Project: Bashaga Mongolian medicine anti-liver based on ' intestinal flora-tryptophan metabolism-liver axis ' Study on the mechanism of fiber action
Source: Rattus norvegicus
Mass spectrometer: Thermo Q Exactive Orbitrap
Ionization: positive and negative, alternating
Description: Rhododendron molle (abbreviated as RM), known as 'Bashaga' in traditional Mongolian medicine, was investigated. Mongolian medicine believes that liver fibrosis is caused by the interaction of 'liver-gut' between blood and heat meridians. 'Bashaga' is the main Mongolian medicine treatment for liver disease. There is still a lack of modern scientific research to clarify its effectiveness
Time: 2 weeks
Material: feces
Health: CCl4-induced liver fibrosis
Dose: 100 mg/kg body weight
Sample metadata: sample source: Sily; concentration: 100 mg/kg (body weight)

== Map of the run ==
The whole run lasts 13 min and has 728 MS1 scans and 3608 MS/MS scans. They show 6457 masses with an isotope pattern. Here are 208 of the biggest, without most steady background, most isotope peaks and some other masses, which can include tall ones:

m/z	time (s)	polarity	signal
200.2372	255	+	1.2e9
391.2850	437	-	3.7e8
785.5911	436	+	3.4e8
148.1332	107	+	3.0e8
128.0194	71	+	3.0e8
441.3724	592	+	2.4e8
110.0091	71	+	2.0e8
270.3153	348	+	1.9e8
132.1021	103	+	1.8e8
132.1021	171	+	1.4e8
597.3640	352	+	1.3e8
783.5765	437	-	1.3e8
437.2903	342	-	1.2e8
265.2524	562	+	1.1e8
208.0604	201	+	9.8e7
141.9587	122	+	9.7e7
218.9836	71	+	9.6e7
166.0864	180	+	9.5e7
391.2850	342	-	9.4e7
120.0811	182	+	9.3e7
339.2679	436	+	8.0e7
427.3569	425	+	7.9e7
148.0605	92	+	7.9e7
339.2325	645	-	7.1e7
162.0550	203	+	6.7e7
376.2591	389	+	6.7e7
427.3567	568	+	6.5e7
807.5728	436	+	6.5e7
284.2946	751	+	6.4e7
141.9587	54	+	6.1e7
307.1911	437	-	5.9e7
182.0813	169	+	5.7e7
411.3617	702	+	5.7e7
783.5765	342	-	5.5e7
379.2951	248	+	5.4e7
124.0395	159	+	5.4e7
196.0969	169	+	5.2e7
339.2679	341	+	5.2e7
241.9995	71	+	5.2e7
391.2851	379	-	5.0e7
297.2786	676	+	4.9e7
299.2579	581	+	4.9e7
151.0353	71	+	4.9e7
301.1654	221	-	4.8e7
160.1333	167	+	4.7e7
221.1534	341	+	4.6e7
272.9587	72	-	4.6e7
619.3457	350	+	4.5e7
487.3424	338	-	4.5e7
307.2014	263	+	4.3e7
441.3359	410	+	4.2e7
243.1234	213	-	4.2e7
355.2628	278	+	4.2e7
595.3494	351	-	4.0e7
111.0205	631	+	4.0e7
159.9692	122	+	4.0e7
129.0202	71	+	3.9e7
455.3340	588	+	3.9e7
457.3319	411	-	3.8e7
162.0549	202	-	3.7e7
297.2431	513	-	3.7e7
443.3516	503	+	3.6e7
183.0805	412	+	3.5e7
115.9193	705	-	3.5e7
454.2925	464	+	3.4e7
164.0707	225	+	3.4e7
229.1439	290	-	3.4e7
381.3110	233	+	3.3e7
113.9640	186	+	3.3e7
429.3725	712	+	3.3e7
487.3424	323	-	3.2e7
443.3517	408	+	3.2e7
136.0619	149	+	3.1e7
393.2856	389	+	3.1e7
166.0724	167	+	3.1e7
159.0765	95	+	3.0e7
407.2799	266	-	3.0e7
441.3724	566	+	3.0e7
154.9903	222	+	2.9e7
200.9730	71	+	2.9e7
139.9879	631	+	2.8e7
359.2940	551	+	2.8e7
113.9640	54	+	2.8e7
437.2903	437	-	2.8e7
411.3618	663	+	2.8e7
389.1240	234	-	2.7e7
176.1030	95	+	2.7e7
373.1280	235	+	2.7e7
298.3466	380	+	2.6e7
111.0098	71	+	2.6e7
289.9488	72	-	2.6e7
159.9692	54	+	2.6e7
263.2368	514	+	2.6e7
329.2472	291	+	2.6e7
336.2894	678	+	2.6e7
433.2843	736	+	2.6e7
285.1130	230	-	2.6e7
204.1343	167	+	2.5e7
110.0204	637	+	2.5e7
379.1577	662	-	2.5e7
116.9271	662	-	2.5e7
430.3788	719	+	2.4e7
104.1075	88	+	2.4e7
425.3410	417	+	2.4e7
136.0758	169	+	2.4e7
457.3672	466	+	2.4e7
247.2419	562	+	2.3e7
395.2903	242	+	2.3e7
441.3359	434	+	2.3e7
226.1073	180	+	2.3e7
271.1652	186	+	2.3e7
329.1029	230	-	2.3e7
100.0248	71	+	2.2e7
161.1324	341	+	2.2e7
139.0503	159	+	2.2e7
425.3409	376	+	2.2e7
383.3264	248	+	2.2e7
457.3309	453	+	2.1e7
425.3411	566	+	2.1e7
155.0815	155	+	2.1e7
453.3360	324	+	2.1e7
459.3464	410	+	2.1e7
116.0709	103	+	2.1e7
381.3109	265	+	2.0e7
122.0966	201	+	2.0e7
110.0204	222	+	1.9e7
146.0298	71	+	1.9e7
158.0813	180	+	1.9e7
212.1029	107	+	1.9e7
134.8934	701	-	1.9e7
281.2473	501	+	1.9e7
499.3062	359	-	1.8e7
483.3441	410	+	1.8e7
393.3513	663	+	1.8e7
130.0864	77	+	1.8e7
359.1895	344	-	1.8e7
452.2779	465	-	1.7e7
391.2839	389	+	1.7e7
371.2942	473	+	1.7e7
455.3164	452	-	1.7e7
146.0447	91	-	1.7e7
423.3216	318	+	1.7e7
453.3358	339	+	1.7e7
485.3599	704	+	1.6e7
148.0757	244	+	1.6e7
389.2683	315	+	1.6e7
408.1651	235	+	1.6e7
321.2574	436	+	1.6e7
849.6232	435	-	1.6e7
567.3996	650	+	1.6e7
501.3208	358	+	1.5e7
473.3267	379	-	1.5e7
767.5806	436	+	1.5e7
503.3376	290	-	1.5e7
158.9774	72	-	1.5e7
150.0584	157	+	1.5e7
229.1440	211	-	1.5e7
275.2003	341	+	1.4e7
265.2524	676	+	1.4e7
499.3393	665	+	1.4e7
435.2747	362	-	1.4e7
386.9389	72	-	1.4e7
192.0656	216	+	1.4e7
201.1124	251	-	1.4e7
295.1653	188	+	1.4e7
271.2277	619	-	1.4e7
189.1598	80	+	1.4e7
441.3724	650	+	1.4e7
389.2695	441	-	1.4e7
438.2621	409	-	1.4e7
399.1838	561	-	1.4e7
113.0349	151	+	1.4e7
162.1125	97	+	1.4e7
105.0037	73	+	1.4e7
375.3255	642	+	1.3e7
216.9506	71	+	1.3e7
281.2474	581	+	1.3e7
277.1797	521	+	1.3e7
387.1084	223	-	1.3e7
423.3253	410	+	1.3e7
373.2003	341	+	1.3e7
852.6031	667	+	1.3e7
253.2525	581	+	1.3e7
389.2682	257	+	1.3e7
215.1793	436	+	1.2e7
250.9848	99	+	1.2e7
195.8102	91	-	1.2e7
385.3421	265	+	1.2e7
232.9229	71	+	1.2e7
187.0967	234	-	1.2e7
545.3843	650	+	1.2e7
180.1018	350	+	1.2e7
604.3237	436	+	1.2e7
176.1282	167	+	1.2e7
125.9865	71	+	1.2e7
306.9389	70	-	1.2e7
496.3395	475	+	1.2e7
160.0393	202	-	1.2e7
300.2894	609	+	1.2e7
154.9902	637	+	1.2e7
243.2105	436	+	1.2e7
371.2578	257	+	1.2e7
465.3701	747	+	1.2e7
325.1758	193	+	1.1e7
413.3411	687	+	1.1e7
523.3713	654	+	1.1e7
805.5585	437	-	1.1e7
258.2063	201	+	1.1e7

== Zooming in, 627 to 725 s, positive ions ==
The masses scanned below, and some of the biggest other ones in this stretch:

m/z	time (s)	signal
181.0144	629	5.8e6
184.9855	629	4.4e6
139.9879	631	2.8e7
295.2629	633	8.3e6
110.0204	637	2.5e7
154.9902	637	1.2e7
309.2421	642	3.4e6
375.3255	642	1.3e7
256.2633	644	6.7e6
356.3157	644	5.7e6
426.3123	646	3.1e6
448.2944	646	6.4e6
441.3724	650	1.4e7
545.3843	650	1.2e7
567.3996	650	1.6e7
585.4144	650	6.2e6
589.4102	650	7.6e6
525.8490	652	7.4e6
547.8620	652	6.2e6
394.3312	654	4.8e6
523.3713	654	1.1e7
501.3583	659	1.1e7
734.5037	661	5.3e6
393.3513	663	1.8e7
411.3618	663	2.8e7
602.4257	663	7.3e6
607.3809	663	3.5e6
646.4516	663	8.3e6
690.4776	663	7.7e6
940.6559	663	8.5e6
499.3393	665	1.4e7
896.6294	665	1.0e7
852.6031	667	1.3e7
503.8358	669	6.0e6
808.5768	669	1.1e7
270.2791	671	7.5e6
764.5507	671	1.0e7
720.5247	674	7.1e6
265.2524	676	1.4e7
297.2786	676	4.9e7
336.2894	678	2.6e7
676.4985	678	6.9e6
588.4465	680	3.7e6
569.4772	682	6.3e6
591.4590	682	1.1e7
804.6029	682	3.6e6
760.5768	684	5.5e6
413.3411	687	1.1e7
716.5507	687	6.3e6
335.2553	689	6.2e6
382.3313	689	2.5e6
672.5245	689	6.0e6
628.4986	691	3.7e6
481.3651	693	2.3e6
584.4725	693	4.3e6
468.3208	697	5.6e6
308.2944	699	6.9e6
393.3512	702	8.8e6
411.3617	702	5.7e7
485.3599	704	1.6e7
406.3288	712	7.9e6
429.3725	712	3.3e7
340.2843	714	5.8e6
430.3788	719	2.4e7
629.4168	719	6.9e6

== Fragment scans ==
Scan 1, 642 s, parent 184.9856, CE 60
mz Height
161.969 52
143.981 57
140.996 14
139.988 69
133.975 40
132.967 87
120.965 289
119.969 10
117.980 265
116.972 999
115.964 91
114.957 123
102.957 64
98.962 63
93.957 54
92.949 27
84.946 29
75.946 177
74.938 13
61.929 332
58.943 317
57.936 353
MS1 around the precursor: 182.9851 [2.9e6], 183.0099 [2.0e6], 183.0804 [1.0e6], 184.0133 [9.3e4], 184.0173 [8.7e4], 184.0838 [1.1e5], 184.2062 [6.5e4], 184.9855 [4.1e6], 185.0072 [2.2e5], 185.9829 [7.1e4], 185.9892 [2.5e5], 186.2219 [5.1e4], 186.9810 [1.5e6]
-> Reads as inorganic or metal-containing ion.

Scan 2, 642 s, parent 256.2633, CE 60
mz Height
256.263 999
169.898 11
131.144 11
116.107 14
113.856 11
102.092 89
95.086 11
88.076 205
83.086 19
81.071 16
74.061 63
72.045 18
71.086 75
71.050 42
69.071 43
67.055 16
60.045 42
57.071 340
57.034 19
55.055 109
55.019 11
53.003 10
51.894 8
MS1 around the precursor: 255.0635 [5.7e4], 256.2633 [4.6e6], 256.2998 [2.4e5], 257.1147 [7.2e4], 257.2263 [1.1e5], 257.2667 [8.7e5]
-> [M+H]+ of C16H33NO; probably Palmitamide, CCCCCCCCCCCCCCCC(N)=O or a near isomer.
Peaks:
  m/z 55.055 C4H7+
  m/z 57.034 C3H5O+ (C13H29N lost)
  m/z 57.071 C4H9+ (C12H25NO lost)
  m/z 60.045 C2H6NO+ (C14H28 lost)
  m/z 67.055 C5H7+
  m/z 69.071 C5H9+ (C11H25NO lost)
  m/z 71.050 C4H7O+ (C12H27N lost)
  m/z 71.086 C5H11+ (C11H23NO lost)
  m/z 72.045 C3H6NO+ (C13H28 lost)
  m/z 74.061 C3H8NO+ (C13H26 lost)
  m/z 81.071 C6H9+
  m/z 83.086 C6H11+ (C10H23NO lost)
  m/z 88.076 C4H10NO+ (C12H24 lost)
  m/z 102.092 C5H12NO+ (C11H22 lost)
  m/z 116.107 C6H14NO+ (C10H20 lost)
  m/z 256.263 precursor

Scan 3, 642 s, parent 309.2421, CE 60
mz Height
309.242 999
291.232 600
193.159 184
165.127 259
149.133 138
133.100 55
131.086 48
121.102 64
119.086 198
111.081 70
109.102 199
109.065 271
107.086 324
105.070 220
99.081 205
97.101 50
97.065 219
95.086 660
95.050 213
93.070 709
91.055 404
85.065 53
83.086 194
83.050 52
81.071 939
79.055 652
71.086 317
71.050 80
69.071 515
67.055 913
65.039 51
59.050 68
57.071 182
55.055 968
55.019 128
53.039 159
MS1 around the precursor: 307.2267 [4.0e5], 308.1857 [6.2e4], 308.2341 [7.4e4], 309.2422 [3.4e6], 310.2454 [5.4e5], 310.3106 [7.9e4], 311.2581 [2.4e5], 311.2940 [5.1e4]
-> A weak lead: FA 18:3;O methyl ester, C19H32O3, [M+H]+.
Peaks:
  m/z 53.039 C4H5+
  m/z 55.019 C3H3O+
  m/z 55.055 C4H7+
  m/z 57.071 C4H9+
  m/z 59.050 C3H7O+
  m/z 65.039 C5H5+
  m/z 67.055 C5H7+
  m/z 69.071 C5H9+
  m/z 71.050 C4H7O+
  m/z 71.086 C5H11+
  m/z 79.055 C6H7+
  m/z 81.071 C6H9+
  m/z 83.050 C5H7O+
  m/z 83.086 C6H11+
  m/z 85.065 C5H9O+
  m/z 91.055 C7H7+
  m/z 93.070 C7H9+
  m/z 95.050 C6H7O+
  m/z 95.086 C7H11+
  m/z 97.065 C6H9O+
  m/z 97.101 C7H13+
  m/z 99.081 C6H11O+
  m/z 105.070 C8H9+
  m/z 107.086 C8H11+
  m/z 109.065 C7H9O+
  m/z 109.102 C8H13+
  m/z 111.081 C7H11O+ (C12H22O2 lost)
  m/z 119.086 C9H11+ (C10H22O3 lost)
  m/z 121.102 C9H13+ (C10H20O3 lost)
  m/z 131.086 C10H11+
  m/z 149.133 C11H17+ (C8H16O3 lost)
  m/z 165.127 C11H17O+ (C8H16O2 lost)
  m/z 193.159 C13H21O+ (C6H12O2 lost)
  m/z 291.232 C19H31O2+ (H2O lost)
  m/z 309.242 precursor

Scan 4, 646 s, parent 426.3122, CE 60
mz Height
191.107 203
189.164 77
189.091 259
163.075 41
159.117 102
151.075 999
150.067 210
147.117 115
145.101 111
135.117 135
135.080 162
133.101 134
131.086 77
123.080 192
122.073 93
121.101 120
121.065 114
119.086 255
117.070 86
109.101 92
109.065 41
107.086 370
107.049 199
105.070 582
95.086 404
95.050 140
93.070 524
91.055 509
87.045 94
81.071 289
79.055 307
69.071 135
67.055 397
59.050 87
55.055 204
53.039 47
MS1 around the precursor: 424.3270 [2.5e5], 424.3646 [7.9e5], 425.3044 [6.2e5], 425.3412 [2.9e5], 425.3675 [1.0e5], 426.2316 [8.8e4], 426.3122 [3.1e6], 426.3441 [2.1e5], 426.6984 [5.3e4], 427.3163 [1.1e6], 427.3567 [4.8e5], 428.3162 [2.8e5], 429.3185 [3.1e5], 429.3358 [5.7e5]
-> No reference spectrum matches. Formula: undetermined. By mass alone: 159.117 C12H15+, 133.101 C10H13+, 131.086 C10H11+, 123.080 C8H11O+, 121.101 C9H13+, 119.086 C9H11+, 117.070 C9H9+, 109.101 C8H13+, 107.086 C8H11+, 107.049 C7H7O+, 105.070 C8H9+, 95.086 C7H11+, 95.050 C6H7O+, 93.070 C7H9+, 91.055 C7H7+, 87.045 C4H7O2+, 81.071 C6H9+, 79.055 C6H7+. Possible markers: 91.055 (benzyl or tropylium).

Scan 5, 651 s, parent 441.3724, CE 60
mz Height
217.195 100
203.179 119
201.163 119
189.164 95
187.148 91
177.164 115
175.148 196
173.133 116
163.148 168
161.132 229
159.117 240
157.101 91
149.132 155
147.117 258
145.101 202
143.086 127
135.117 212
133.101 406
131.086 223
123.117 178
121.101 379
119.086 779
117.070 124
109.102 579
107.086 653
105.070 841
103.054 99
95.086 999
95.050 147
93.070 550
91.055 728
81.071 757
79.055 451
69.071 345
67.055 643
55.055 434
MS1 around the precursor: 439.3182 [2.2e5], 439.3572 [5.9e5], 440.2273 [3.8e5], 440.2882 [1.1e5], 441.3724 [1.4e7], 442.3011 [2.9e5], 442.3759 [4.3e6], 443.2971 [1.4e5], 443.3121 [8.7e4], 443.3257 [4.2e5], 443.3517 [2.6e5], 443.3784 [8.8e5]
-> C30H49O2+; most likely C30H48O2 as [M+H]+. No structure assigned. Likely class: Prenol lipids.
Structure candidates for C30H48O2 [M+H]+, most likely first:
  Soyaspongenol C, CC1(C)C=CC2(C)CCC3(C)C(=CCC4C5(C)CCC(O)C(C)(CO)C5CCC43C)C2C1 (8%)
  betulone, C=C(C)C1CCC2(CO)CCC3(C)C(CCC4C5(C)CCC(=O)C(C)(C)C5CCC43C)C12 (8%)
  allobetulone, CC1(C)CCC23CCC4(C)C(CCC5C6(C)CCC(=O)C(C)(C)C6CCC54C)C2C1OC3 (6%)
  something else (78%)
Peaks:
  m/z 55.055 C4H7+
  m/z 67.055 C5H7+
  m/z 69.071 C5H9+
  m/z 79.055 C6H7+
  m/z 81.071 C6H9+
  m/z 91.055 C7H7+
  m/z 93.070 C7H9+
  m/z 95.050 C6H7O+
  m/z 95.086 C7H11+
  m/z 103.054 C8H7+
  m/z 105.070 C8H9+
  m/z 107.086 C8H11+
  m/z 109.102 C8H13+
  m/z 117.070 C9H9+
  m/z 119.086 C9H11+
  m/z 121.101 C9H13+
  m/z 123.117 C9H15+
  m/z 131.086 C10H11+
  m/z 133.101 C10H13+
  m/z 135.117 C10H15+
  m/z 143.086 C11H11+
  m/z 145.101 C11H13+
  m/z 147.117 C11H15+
  m/z 149.132 C11H17+
  m/z 157.101 C12H13+
  m/z 159.117 C12H15+
  m/z 161.132 C12H17+
  m/z 163.148 C12H19+
  m/z 173.133 C13H17+
  m/z 175.148 C13H19+
  m/z 177.164 C13H21+
  m/z 187.148 C14H19+
  m/z 189.164 C14H21+
  m/z 217.195 C16H25+

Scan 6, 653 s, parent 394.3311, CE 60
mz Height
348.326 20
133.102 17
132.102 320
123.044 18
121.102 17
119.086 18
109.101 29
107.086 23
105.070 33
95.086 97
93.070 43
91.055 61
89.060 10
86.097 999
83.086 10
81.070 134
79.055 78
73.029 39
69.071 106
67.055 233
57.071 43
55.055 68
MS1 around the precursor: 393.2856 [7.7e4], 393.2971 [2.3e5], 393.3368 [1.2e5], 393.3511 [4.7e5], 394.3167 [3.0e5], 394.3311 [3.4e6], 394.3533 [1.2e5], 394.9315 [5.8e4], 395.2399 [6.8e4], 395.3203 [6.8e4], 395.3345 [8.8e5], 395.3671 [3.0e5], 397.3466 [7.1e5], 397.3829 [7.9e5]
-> Ion formula probably C24H44NO3+. The call may need more than this one scan.
Peaks:
  m/z 55.055 C4H7+
  m/z 57.071 C4H9+
  m/z 67.055 C5H7+
  m/z 69.071 C5H9+
  m/z 79.055 C6H7+
  m/z 81.070 C6H9+
  m/z 86.097 C5H12N+
  m/z 91.055 C7H7+
  m/z 93.070 C7H9+
  m/z 95.086 C7H11+
  m/z 132.102 C6H14NO2+

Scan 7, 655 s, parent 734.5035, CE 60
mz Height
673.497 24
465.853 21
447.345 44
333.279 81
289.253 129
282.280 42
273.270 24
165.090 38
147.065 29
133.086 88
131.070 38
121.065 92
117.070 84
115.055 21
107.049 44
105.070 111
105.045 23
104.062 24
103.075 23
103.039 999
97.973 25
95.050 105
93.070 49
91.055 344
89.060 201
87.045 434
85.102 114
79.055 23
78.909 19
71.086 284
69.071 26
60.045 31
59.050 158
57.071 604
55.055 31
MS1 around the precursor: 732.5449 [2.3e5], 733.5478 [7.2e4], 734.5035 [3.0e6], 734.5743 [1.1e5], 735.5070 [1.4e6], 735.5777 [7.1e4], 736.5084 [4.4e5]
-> C38H72NO12+; most likely C38H68O12 as [M+NH4]+. No structure assigned.
Structure candidates for C38H68O12 [M+NH4]+, most likely first:
  CCCCCCCCCCCCc1ccc(OCCOCCOCCOCCOCCOCCOCCOCCOCCOCC(=O)O)cc1 (in silico) (19%)
  something else (81%)
Peaks:
  m/z 57.071 C4H9+
  m/z 59.050 C3H7O+
  m/z 71.086 C5H11+
  m/z 85.102 C6H13+
  m/z 87.045 C4H7O2+
  m/z 89.060 C4H9O2+
  m/z 91.055 C7H7+
  m/z 93.070 C7H9+
  m/z 95.050 C6H7O+
  m/z 103.039 C4H7O3+
  m/z 105.070 C8H9+
  m/z 107.049 C7H7O+
  m/z 117.070 C9H9+
  m/z 121.065 C8H9O+
  m/z 133.086 C6H13O3+
  m/z 282.280 C18H36NO+
  m/z 289.253 C20H33O+

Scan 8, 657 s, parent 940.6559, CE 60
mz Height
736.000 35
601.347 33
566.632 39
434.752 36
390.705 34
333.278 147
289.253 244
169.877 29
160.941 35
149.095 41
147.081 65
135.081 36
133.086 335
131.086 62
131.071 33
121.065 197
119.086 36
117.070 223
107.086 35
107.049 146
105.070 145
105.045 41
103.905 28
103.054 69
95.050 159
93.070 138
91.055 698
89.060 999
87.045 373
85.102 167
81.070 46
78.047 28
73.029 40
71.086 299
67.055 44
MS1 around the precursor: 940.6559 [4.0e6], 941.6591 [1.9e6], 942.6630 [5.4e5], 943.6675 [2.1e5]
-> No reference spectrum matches. Formula: undetermined. By mass alone: 131.086 C10H11+, 121.065 C8H9O+, 117.070 C9H9+, 107.049 C7H7O+, 105.070 C8H9+, 103.054 C8H7+, 95.050 C6H7O+, 93.070 C7H9+, 91.055 C7H7+, 89.060 C4H9O2+, 87.045 C4H7O2+, 85.102 C6H13+, 71.086 C5H11+. Possible markers: 91.055 (benzyl or tropylium), 89.060 (polyethylene glycol unit).

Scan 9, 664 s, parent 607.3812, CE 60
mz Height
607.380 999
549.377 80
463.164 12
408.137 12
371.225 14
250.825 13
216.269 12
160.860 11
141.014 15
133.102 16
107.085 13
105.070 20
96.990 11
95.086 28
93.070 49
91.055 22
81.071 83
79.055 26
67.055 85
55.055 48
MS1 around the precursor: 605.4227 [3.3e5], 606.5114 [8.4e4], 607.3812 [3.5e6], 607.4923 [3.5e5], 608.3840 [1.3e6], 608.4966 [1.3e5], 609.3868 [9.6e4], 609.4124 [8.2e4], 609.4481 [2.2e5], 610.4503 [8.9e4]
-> C32H56NaO9+; most likely C32H56O9 as [M+Na]+. No structure assigned. Likely class: Phenol ethers. This ion alone may not settle the call.
Peaks:
  m/z 55.055 C4H7+
  m/z 67.055 C5H7+
  m/z 79.055 C6H7+
  m/z 81.071 C6H9+
  m/z 91.055 C7H7+
  m/z 93.070 C7H9+
  m/z 95.086 C7H11+
  m/z 96.990 C2H2NaO3+
  m/z 105.070 C8H9+
  m/z 107.085 C8H11+
  m/z 133.102 C10H13+
  m/z 549.377 C30H54NaO7+ (C2H2O2 lost)
  m/z 607.380 precursor

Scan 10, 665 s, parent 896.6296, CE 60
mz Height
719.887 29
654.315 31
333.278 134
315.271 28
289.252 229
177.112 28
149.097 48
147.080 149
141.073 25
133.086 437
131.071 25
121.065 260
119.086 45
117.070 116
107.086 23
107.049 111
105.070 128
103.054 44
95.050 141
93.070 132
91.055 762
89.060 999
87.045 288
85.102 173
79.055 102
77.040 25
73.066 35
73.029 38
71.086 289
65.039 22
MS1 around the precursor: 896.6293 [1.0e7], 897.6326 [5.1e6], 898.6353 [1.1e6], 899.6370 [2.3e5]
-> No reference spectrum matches. Formula: undetermined. By mass alone: 133.086 C6H13O3+, 121.065 C8H9O+, 117.070 C9H9+, 107.049 C7H7O+, 105.070 C8H9+, 95.050 C6H7O+, 93.070 C7H9+, 91.055 C7H7+, 89.060 C4H9O2+, 87.045 C4H7O2+, 85.102 C6H13+, 79.055 C6H7+, 71.086 C5H11+. Possible markers: 133.086 (polyethylene glycol unit), 91.055 (benzyl or tropylium), 89.060 (polyethylene glycol unit).

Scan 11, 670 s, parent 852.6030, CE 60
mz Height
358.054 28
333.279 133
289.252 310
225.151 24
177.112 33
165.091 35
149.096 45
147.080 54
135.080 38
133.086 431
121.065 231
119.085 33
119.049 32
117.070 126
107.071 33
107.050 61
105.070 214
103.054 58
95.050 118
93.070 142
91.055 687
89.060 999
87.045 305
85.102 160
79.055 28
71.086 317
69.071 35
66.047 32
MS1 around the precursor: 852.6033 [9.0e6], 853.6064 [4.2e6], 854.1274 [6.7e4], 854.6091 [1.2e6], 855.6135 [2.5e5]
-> Ion formula probably C44H86NO14+.
Structure candidates for C44H82O14 [M+NH4]+, most likely first:
  CCCCCCCCCCCCc1ccc(OCCOCCOCCOCCOCCOCCOCCOCCOCCOCCOCCOCCOCCO)cc1 (in silico) (19%)
  something else (81%)
Peaks:
  m/z 71.086 C5H11+
  m/z 85.102 C6H13+
  m/z 87.045 C4H7O2+
  m/z 89.060 C4H9O2+
  m/z 91.055 C7H7+
  m/z 93.070 C7H9+
  m/z 95.050 C6H7O+
  m/z 103.054 C8H7+
  m/z 105.070 C8H9+
  m/z 107.050 C7H7O+
  m/z 117.070 C9H9+
  m/z 121.065 C8H9O+
  m/z 133.086 C6H13O3+
  m/z 147.080 C10H11O+
  m/z 149.096 C10H13O+

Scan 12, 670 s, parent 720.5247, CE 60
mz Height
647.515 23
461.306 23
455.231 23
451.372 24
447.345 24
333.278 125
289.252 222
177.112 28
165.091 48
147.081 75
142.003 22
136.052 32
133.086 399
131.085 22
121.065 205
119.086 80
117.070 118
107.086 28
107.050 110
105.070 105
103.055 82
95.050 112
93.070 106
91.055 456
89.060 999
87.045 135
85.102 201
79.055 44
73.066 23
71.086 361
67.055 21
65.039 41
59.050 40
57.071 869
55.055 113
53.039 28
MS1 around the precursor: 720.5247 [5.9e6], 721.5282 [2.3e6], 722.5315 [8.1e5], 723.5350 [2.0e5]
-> C38H74NO11+; most likely C38H70O11 as [M+NH4]+. No structure assigned.
Structure candidates for C38H70O11 [M+NH4]+, most likely first:
  CCCCCCCCCCCCc1ccc(OCCOCCOCCOCCOCCOCCOCCOCCOCCOCCO)cc1 (in silico) (17%)
  something else (83%)
Peaks:
  m/z 55.055 C4H7+
  m/z 57.071 C4H9+
  m/z 65.039 C5H5+
  m/z 71.086 C5H11+
  m/z 79.055 C6H7+
  m/z 85.102 C6H13+
  m/z 87.045 C4H7O2+
  m/z 91.055 C7H7+
  m/z 93.070 C7H9+
  m/z 95.050 C6H7O+
  m/z 103.055 C8H7+
  m/z 105.070 C8H9+
  m/z 107.050 C7H7O+
  m/z 117.070 C9H9+
  m/z 119.086 C9H11+
  m/z 121.065 C8H9O+
  m/z 147.081 C10H11O+
  m/z 165.091 C10H13O2+

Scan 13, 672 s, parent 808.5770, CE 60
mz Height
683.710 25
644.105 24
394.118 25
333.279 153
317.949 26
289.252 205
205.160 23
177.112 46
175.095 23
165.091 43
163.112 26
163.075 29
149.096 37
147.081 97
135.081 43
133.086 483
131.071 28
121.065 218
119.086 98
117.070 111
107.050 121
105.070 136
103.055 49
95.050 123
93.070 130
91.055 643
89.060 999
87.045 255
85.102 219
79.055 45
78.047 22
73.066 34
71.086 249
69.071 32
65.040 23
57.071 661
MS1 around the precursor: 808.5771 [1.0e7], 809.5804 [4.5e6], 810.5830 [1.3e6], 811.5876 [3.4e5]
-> C42H82NO13+; most likely C42H78O13 as [M+NH4]+. No structure assigned.
Structure candidates for C42H78O13 [M+NH4]+, most likely first:
  CCCCCCCCCCCCc1ccc(OCCOCCOCCOCCOCCOCCOCCOCCOCCOCCOCCOCCO)cc1 (in silico) (15%)
  CC(C)CCCCC(CC(C)C)c1ccc(OCCOCCOCCOCCOCCOCCOCCOCCOCCOCCOCCOCCO)cc1 (8%)
  something else (77%)
Peaks:
  m/z 57.071 C4H9+
  m/z 71.086 C5H11+
  m/z 79.055 C6H7+
  m/z 85.102 C6H13+
  m/z 87.045 C4H7O2+
  m/z 89.060 C4H9O2+
  m/z 91.055 C7H7+
  m/z 93.070 C7H9+
  m/z 95.050 C6H7O+
  m/z 103.055 C8H7+
  m/z 105.070 C8H9+
  m/z 107.050 C7H7O+
  m/z 117.070 C9H9+
  m/z 119.086 C9H11+
  m/z 121.065 C8H9O+
  m/z 133.086 C6H13O3+
  m/z 135.081 C9H11O+
  m/z 147.081 C10H11O+
  m/z 165.091 C10H13O2+
  m/z 333.279 C22H37O2+

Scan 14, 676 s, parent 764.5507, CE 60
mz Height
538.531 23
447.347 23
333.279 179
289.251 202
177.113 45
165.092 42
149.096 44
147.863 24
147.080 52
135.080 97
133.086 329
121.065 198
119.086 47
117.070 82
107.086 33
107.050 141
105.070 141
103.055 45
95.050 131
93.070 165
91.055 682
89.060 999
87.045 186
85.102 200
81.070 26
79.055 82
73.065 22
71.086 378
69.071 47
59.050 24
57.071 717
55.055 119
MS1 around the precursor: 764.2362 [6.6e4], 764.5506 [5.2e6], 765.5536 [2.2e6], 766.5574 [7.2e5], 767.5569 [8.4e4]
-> C40H78NO12+; most likely C40H74O12 as [M+NH4]+. No structure assigned.
Structure candidates for C40H74O12 [M+NH4]+, most likely first:
  CCCCCCCCCCCCc1ccc(OCCOCCOCCOCCOCCOCCOCCOCCOCCOCCOCCO)cc1 (in silico) (15%)
  something else (85%)
Peaks:
  m/z 55.055 C4H7+
  m/z 57.071 C4H9+
  m/z 69.071 C5H9+
  m/z 71.086 C5H11+
  m/z 79.055 C6H7+
  m/z 85.102 C6H13+
  m/z 87.045 C4H7O2+
  m/z 89.060 C4H9O2+
  m/z 91.055 C7H7+
  m/z 93.070 C7H9+
  m/z 95.050 C6H7O+
  m/z 103.055 C8H7+
  m/z 105.070 C8H9+
  m/z 107.050 C7H7O+
  m/z 117.070 C9H9+
  m/z 119.086 C9H11+
  m/z 121.065 C8H9O+
  m/z 133.086 C6H13O3+
  m/z 135.080 C9H11O+
  m/z 147.080 C10H11O+
  m/z 149.096 C10H13O+
  m/z 165.092 C10H13O2+
  m/z 177.113 C8H17O4+

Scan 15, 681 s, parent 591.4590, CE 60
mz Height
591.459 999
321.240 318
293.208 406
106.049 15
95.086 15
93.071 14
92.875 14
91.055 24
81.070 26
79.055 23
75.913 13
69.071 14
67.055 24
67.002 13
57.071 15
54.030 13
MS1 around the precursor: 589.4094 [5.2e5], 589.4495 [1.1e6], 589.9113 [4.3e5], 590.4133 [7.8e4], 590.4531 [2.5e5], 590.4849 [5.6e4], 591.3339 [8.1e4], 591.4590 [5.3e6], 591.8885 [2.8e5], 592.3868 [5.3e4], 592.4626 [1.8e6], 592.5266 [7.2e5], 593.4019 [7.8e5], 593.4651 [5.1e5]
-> Ion formula probably C34H64NaO6+. This ion alone may not settle the call.

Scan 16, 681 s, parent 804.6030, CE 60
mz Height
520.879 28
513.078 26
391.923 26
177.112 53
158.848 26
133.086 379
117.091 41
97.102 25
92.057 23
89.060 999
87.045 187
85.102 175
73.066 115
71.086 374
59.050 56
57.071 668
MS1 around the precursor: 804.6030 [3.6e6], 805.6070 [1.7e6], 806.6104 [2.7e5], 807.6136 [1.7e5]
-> Tentatively CCCCCCCCCCCCCCOCCOCCOCCOCCOCCOCCOCCOCCOCCOCCOCCOCCOCCO or a related isomer (C40H82O14, [M+NH4]+). Likely class: Organooxygen compounds.
Peaks:
  m/z 57.071 C4H9+
  m/z 59.050 C3H7O+
  m/z 71.086 C5H11+
  m/z 73.066 C4H9O+
  m/z 85.102 C6H13+
  m/z 87.045 C4H7O2+
  m/z 89.060 C4H9O2+
  m/z 117.091 C6H13O2+
  m/z 133.086 C6H13O3+

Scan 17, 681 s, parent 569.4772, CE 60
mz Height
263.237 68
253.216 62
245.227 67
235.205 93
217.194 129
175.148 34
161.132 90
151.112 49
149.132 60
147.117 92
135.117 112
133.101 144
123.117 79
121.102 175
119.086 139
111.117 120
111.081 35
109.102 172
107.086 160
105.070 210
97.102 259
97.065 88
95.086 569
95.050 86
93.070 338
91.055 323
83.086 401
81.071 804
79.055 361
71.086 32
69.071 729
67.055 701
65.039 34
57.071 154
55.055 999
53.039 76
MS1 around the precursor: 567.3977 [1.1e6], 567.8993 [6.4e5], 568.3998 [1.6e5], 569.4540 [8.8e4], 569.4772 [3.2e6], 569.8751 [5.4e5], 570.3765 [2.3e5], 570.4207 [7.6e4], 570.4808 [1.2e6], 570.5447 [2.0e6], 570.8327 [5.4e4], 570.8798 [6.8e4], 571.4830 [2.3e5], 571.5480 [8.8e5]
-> Ion formula probably C34H65O6+.
Peaks:
  m/z 53.039 C4H5+
  m/z 55.055 C4H7+
  m/z 57.071 C4H9+
  m/z 67.055 C5H7+
  m/z 69.071 C5H9+
  m/z 79.055 C6H7+
  m/z 81.071 C6H9+
  m/z 83.086 C6H11+
  m/z 91.055 C7H7+
  m/z 93.070 C7H9+
  m/z 95.050 C6H7O+
  m/z 95.086 C7H11+
  m/z 97.065 C6H9O+
  m/z 97.102 C7H13+
  m/z 105.070 C8H9+
  m/z 107.086 C8H11+
  m/z 109.102 C8H13+
  m/z 111.117 C8H15+
  m/z 119.086 C9H11+
  m/z 121.102 C9H13+
  m/z 123.117 C9H15+
  m/z 133.101 C10H13+
  m/z 135.117 C10H15+
  m/z 147.117 C11H15+
  m/z 151.112 C10H15O+
  m/z 161.132 C12H17+
  m/z 245.227 C18H29+
  m/z 263.237 C18H31O+

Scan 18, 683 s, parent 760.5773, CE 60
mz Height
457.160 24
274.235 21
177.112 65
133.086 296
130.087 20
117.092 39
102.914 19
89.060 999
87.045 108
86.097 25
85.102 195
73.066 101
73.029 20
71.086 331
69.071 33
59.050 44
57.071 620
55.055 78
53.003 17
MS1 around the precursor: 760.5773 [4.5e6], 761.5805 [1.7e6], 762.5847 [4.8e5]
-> Tentatively CCCCCCCCCCCCCCOCCOCCOCCOCCOCCOCCOCCOCCOCCOCCOCCOCCO or a related isomer (C38H78O13, [M+NH4]+). Likely class: Organooxygen compounds.
Peaks:
  m/z 55.055 C4H7+
  m/z 57.071 C4H9+
  m/z 59.050 C3H7O+
  m/z 71.086 C5H11+
  m/z 73.066 C4H9O+
  m/z 85.102 C6H13+
  m/z 87.045 C4H7O2+
  m/z 89.060 C4H9O2+
  m/z 133.086 C6H13O3+
  m/z 177.112 C8H17O4+

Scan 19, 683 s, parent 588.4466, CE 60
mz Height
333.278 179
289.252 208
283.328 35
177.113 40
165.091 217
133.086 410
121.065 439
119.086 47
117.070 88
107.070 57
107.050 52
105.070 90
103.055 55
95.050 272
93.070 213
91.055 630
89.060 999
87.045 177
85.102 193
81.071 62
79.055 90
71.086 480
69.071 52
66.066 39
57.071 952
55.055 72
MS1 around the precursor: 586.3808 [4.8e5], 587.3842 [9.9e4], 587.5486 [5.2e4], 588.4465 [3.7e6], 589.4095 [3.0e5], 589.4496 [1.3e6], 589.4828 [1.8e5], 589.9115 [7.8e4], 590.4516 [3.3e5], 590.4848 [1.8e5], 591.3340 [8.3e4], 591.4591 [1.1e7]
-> Tentatively CCCCCCCCCCCCc1ccc(OCCOCCOCCOCCOCCOCCOCCO)cc1 or a related isomer (C32H58O8, [M+NH4]+).
Structure candidates for C32H58O8 [M+NH4]+, most likely first:
  CCCCCCCCCCCCc1ccc(OCCOCCOCCOCCOCCOCCOCCO)cc1 (9%)
  CCCCCCCCCCC(C)c1ccc(OCCOCCOCCOCCOCCOCCOCCO)cc1 (in silico) (3%)
  something else (88%)
Peaks:
  m/z 55.055 C4H7+
  m/z 57.071 C4H9+
  m/z 69.071 C5H9+
  m/z 71.086 C5H11+
  m/z 79.055 C6H7+
  m/z 81.071 C6H9+
  m/z 85.102 C6H13+
  m/z 87.045 C4H7O2+
  m/z 91.055 C7H7+
  m/z 93.070 C7H9+
  m/z 95.050 C6H7O+
  m/z 103.055 C8H7+
  m/z 105.070 C8H9+
  m/z 107.050 C7H7O+
  m/z 107.070 C4H11O3+
  m/z 117.070 C9H9+
  m/z 119.086 C9H11+
  m/z 121.065 C8H9O+
  m/z 165.091 C10H13O2+

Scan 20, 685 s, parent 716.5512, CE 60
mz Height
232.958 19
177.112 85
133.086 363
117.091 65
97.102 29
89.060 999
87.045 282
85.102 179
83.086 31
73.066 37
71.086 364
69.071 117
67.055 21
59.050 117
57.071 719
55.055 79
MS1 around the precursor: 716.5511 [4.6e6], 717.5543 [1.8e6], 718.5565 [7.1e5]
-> Tentatively CCCCCCCCCCCCCCOCCOCCOCCOCCOCCOCCOCCOCCOCCOCCOCCO or a related isomer (C36H74O12, [M+NH4]+). Likely class: Organooxygen compounds.
Peaks:
  m/z 55.055 C4H7+
  m/z 57.071 C4H9+
  m/z 59.050 C3H7O+
  m/z 69.071 C5H9+
  m/z 71.086 C5H11+
  m/z 85.102 C6H13+
  m/z 87.045 C4H7O2+
  m/z 89.060 C4H9O2+
  m/z 117.091 C6H13O2+
  m/z 133.086 C6H13O3+
  m/z 177.112 C8H17O4+

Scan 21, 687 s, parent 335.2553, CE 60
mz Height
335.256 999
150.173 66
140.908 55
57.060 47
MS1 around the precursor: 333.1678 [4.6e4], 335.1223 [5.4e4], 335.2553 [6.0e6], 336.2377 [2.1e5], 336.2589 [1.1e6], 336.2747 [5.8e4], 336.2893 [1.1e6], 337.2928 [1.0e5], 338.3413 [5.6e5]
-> The ion is C19H36NaO3+. This ion alone may not settle the call.

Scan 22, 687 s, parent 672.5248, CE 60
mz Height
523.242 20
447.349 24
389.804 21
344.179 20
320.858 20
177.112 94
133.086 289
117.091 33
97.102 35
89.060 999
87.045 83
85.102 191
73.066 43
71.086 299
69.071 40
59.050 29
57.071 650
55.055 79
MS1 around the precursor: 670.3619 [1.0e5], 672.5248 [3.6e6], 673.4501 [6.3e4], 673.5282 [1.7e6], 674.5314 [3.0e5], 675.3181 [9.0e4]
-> Tentatively CCCCCCCCCCCCCCOCCOCCOCCOCCOCCOCCOCCOCCOCCOCCO or a related isomer (C34H70O11, [M+NH4]+). Likely class: Organooxygen compounds.
Peaks:
  m/z 55.055 C4H7+
  m/z 57.071 C4H9+
  m/z 71.086 C5H11+
  m/z 73.066 C4H9O+
  m/z 85.102 C6H13+
  m/z 87.045 C4H7O2+
  m/z 89.060 C4H9O2+
  m/z 133.086 C6H13O3+
  m/z 177.112 C8H17O4+

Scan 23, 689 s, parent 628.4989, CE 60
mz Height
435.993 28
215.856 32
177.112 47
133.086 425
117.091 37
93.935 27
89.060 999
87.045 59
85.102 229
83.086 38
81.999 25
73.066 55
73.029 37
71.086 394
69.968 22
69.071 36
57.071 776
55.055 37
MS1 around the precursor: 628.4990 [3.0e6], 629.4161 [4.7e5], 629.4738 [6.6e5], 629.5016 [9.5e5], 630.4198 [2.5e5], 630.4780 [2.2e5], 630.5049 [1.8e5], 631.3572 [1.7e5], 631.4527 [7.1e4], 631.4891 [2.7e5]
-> Tentatively CCCCCCCCCCCCCCOCCOCCOCCOCCOCCOCCOCCOCCOCCO or a related isomer (C32H66O10, [M+NH4]+). Likely class: Organooxygen compounds.
Peaks:
  m/z 57.071 C4H9+
  m/z 71.086 C5H11+
  m/z 73.066 C4H9O+
  m/z 85.102 C6H13+
  m/z 87.045 C4H7O2+
  m/z 89.060 C4H9O2+
  m/z 133.086 C6H13O3+

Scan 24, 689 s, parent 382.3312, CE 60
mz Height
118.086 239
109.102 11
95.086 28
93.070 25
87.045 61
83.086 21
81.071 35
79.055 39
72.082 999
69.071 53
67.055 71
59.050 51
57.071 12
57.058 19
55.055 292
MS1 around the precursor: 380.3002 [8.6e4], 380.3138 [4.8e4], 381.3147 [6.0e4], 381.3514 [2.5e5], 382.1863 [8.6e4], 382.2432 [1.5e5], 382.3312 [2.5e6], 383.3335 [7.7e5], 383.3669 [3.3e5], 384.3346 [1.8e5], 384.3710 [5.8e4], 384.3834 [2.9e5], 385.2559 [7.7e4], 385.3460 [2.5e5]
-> Probably FA 18:1 amide of valine, C23H43NO3, as [M+H]+.
Peaks:
  m/z 55.055 C4H7+
  m/z 59.050 C3H7O+
  m/z 67.055 C5H7+
  m/z 69.071 C5H9+
  m/z 72.082 C4H10N+
  m/z 87.045 C4H7O2+
  m/z 118.086 C5H12NO2+

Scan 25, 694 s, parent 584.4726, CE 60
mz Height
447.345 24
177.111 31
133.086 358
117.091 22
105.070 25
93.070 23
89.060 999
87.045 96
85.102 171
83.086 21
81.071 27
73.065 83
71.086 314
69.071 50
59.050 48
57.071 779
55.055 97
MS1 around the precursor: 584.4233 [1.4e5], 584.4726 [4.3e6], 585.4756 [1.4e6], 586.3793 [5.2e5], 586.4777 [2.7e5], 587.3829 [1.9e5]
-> Tentatively CCCCCCCCCCCCCCOCCOCCOCCOCCOCCOCCOCCOCCO or a related isomer (C30H62O9, [M+NH4]+). Likely class: Organooxygen compounds.
Peaks:
  m/z 55.055 C4H7+
  m/z 57.071 C4H9+
  m/z 59.050 C3H7O+
  m/z 69.071 C5H9+
  m/z 71.086 C5H11+
  m/z 73.065 C4H9O+
  m/z 85.102 C6H13+
  m/z 87.045 C4H7O2+
  m/z 89.060 C4H9O2+
  m/z 133.086 C6H13O3+

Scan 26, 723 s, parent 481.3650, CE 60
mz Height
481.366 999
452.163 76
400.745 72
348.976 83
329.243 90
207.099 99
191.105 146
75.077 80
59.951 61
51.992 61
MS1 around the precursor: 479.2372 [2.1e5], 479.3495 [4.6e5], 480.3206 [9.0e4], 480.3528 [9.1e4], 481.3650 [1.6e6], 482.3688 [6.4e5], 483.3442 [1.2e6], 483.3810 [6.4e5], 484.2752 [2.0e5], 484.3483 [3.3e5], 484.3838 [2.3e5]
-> The ion is C30H50NaO3+. This ion alone may not settle the call.

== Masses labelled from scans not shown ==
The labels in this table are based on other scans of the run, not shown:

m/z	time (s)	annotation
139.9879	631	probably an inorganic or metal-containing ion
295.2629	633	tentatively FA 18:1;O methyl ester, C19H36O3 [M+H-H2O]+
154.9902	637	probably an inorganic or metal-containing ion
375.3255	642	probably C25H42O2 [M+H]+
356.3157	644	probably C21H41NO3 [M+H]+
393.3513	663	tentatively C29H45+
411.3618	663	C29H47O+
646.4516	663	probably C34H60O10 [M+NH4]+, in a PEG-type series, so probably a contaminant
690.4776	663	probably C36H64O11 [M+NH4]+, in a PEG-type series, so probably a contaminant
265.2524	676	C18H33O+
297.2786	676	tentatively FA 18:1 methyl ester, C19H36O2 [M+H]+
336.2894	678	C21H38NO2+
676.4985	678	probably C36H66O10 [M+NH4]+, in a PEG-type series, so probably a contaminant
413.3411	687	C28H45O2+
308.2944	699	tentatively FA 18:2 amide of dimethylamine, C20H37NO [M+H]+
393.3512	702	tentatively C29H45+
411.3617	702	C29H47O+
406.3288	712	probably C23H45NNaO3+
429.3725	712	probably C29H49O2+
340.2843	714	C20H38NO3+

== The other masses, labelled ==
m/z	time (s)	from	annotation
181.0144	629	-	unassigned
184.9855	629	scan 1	probably an inorganic or metal-containing ion
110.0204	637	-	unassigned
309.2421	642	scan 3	tentatively FA 18:3;O methyl ester, C19H32O3 [M+H]+
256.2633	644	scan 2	likely Palmitamide or an isomer, C16H33NO [M+H]+, usually a lab contaminant
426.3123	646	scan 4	unassigned
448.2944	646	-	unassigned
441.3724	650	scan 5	probably C30H48O2 [M+H]+
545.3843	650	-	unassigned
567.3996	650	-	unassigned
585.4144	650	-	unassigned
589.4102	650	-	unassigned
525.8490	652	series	probably an ethoxylated polymer, one of a series with steps of C2H4O
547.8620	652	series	probably an ethoxylated polymer, one of a series with steps of C2H4O
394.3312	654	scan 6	tentatively C24H44NO3+
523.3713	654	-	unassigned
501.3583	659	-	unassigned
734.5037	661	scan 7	probably C38H68O12 [M+NH4]+, in a PEG-type series, so probably a contaminant
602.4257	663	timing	probably [M+NH4]+ of the molecule that gives 607.3809 (C32H56O9), in a PEG-type series, so probably a contaminant
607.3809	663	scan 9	probably C32H56O9 [M+Na]+, in a PEG-type series, so probably a contaminant
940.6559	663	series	probably an ethoxylated polymer, one of a series with steps of C2H4O
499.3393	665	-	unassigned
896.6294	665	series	probably an ethoxylated polymer, one of a series with steps of C2H4O
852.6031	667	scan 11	tentatively C44H86NO14+, in a PEG-type series, so probably a contaminant
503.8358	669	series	probably an ethoxylated polymer, one of a series with steps of C2H4O
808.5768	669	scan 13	probably C42H78O13 [M+NH4]+, in a PEG-type series, so probably a contaminant
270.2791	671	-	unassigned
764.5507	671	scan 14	probably C40H74O12 [M+NH4]+, in a PEG-type series, so probably a contaminant
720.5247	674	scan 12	probably C38H70O11 [M+NH4]+, in a PEG-type series, so probably a contaminant
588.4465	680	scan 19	tentatively CCCCCCCCCCCCc1ccc(OCCOCCOCCOCCOCCOCCOCCO)cc1 or an isomer, C32H58O8 [M+NH4]+, usually a lab contaminant
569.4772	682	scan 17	tentatively C34H65O6+
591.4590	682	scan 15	tentatively C34H64NaO6+
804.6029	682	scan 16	tentatively CCCCCCCCCCCCCCOCCOCCOCCOCCOCCOCCOCCOCCOCCOCCOCCOCCOCCO or an isomer, C40H82O14 [M+NH4]+, usually a lab contaminant
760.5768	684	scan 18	tentatively CCCCCCCCCCCCCCOCCOCCOCCOCCOCCOCCOCCOCCOCCOCCOCCOCCO or an isomer, C38H78O13 [M+NH4]+, usually a lab contaminant
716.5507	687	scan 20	tentatively CCCCCCCCCCCCCCOCCOCCOCCOCCOCCOCCOCCOCCOCCOCCOCCO or an isomer, C36H74O12 [M+NH4]+, usually a lab contaminant
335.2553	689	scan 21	probably C19H36NaO3+
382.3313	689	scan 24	likely FA 18:1 amide of valine, C23H43NO3 [M+H]+
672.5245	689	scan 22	tentatively CCCCCCCCCCCCCCOCCOCCOCCOCCOCCOCCOCCOCCOCCOCCO or an isomer, C34H70O11 [M+NH4]+, usually a lab contaminant
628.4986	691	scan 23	tentatively CCCCCCCCCCCCCCOCCOCCOCCOCCOCCOCCOCCOCCOCCO or an isomer, C32H66O10 [M+NH4]+, usually a lab contaminant
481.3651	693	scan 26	probably C30H50NaO3+
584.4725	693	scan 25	tentatively CCCCCCCCCCCCCCOCCOCCOCCOCCOCCOCCOCCOCCO or an isomer, C30H62O9 [M+NH4]+, usually a lab contaminant
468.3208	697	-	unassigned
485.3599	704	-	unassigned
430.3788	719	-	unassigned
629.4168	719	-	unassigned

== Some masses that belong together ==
- At 663 s, 2 masses probably come from one molecule, C32H56O9, in a PEG-type series, so probably a contaminant: 607.3809 [M+Na]+ and 602.4257 [M+NH4]+.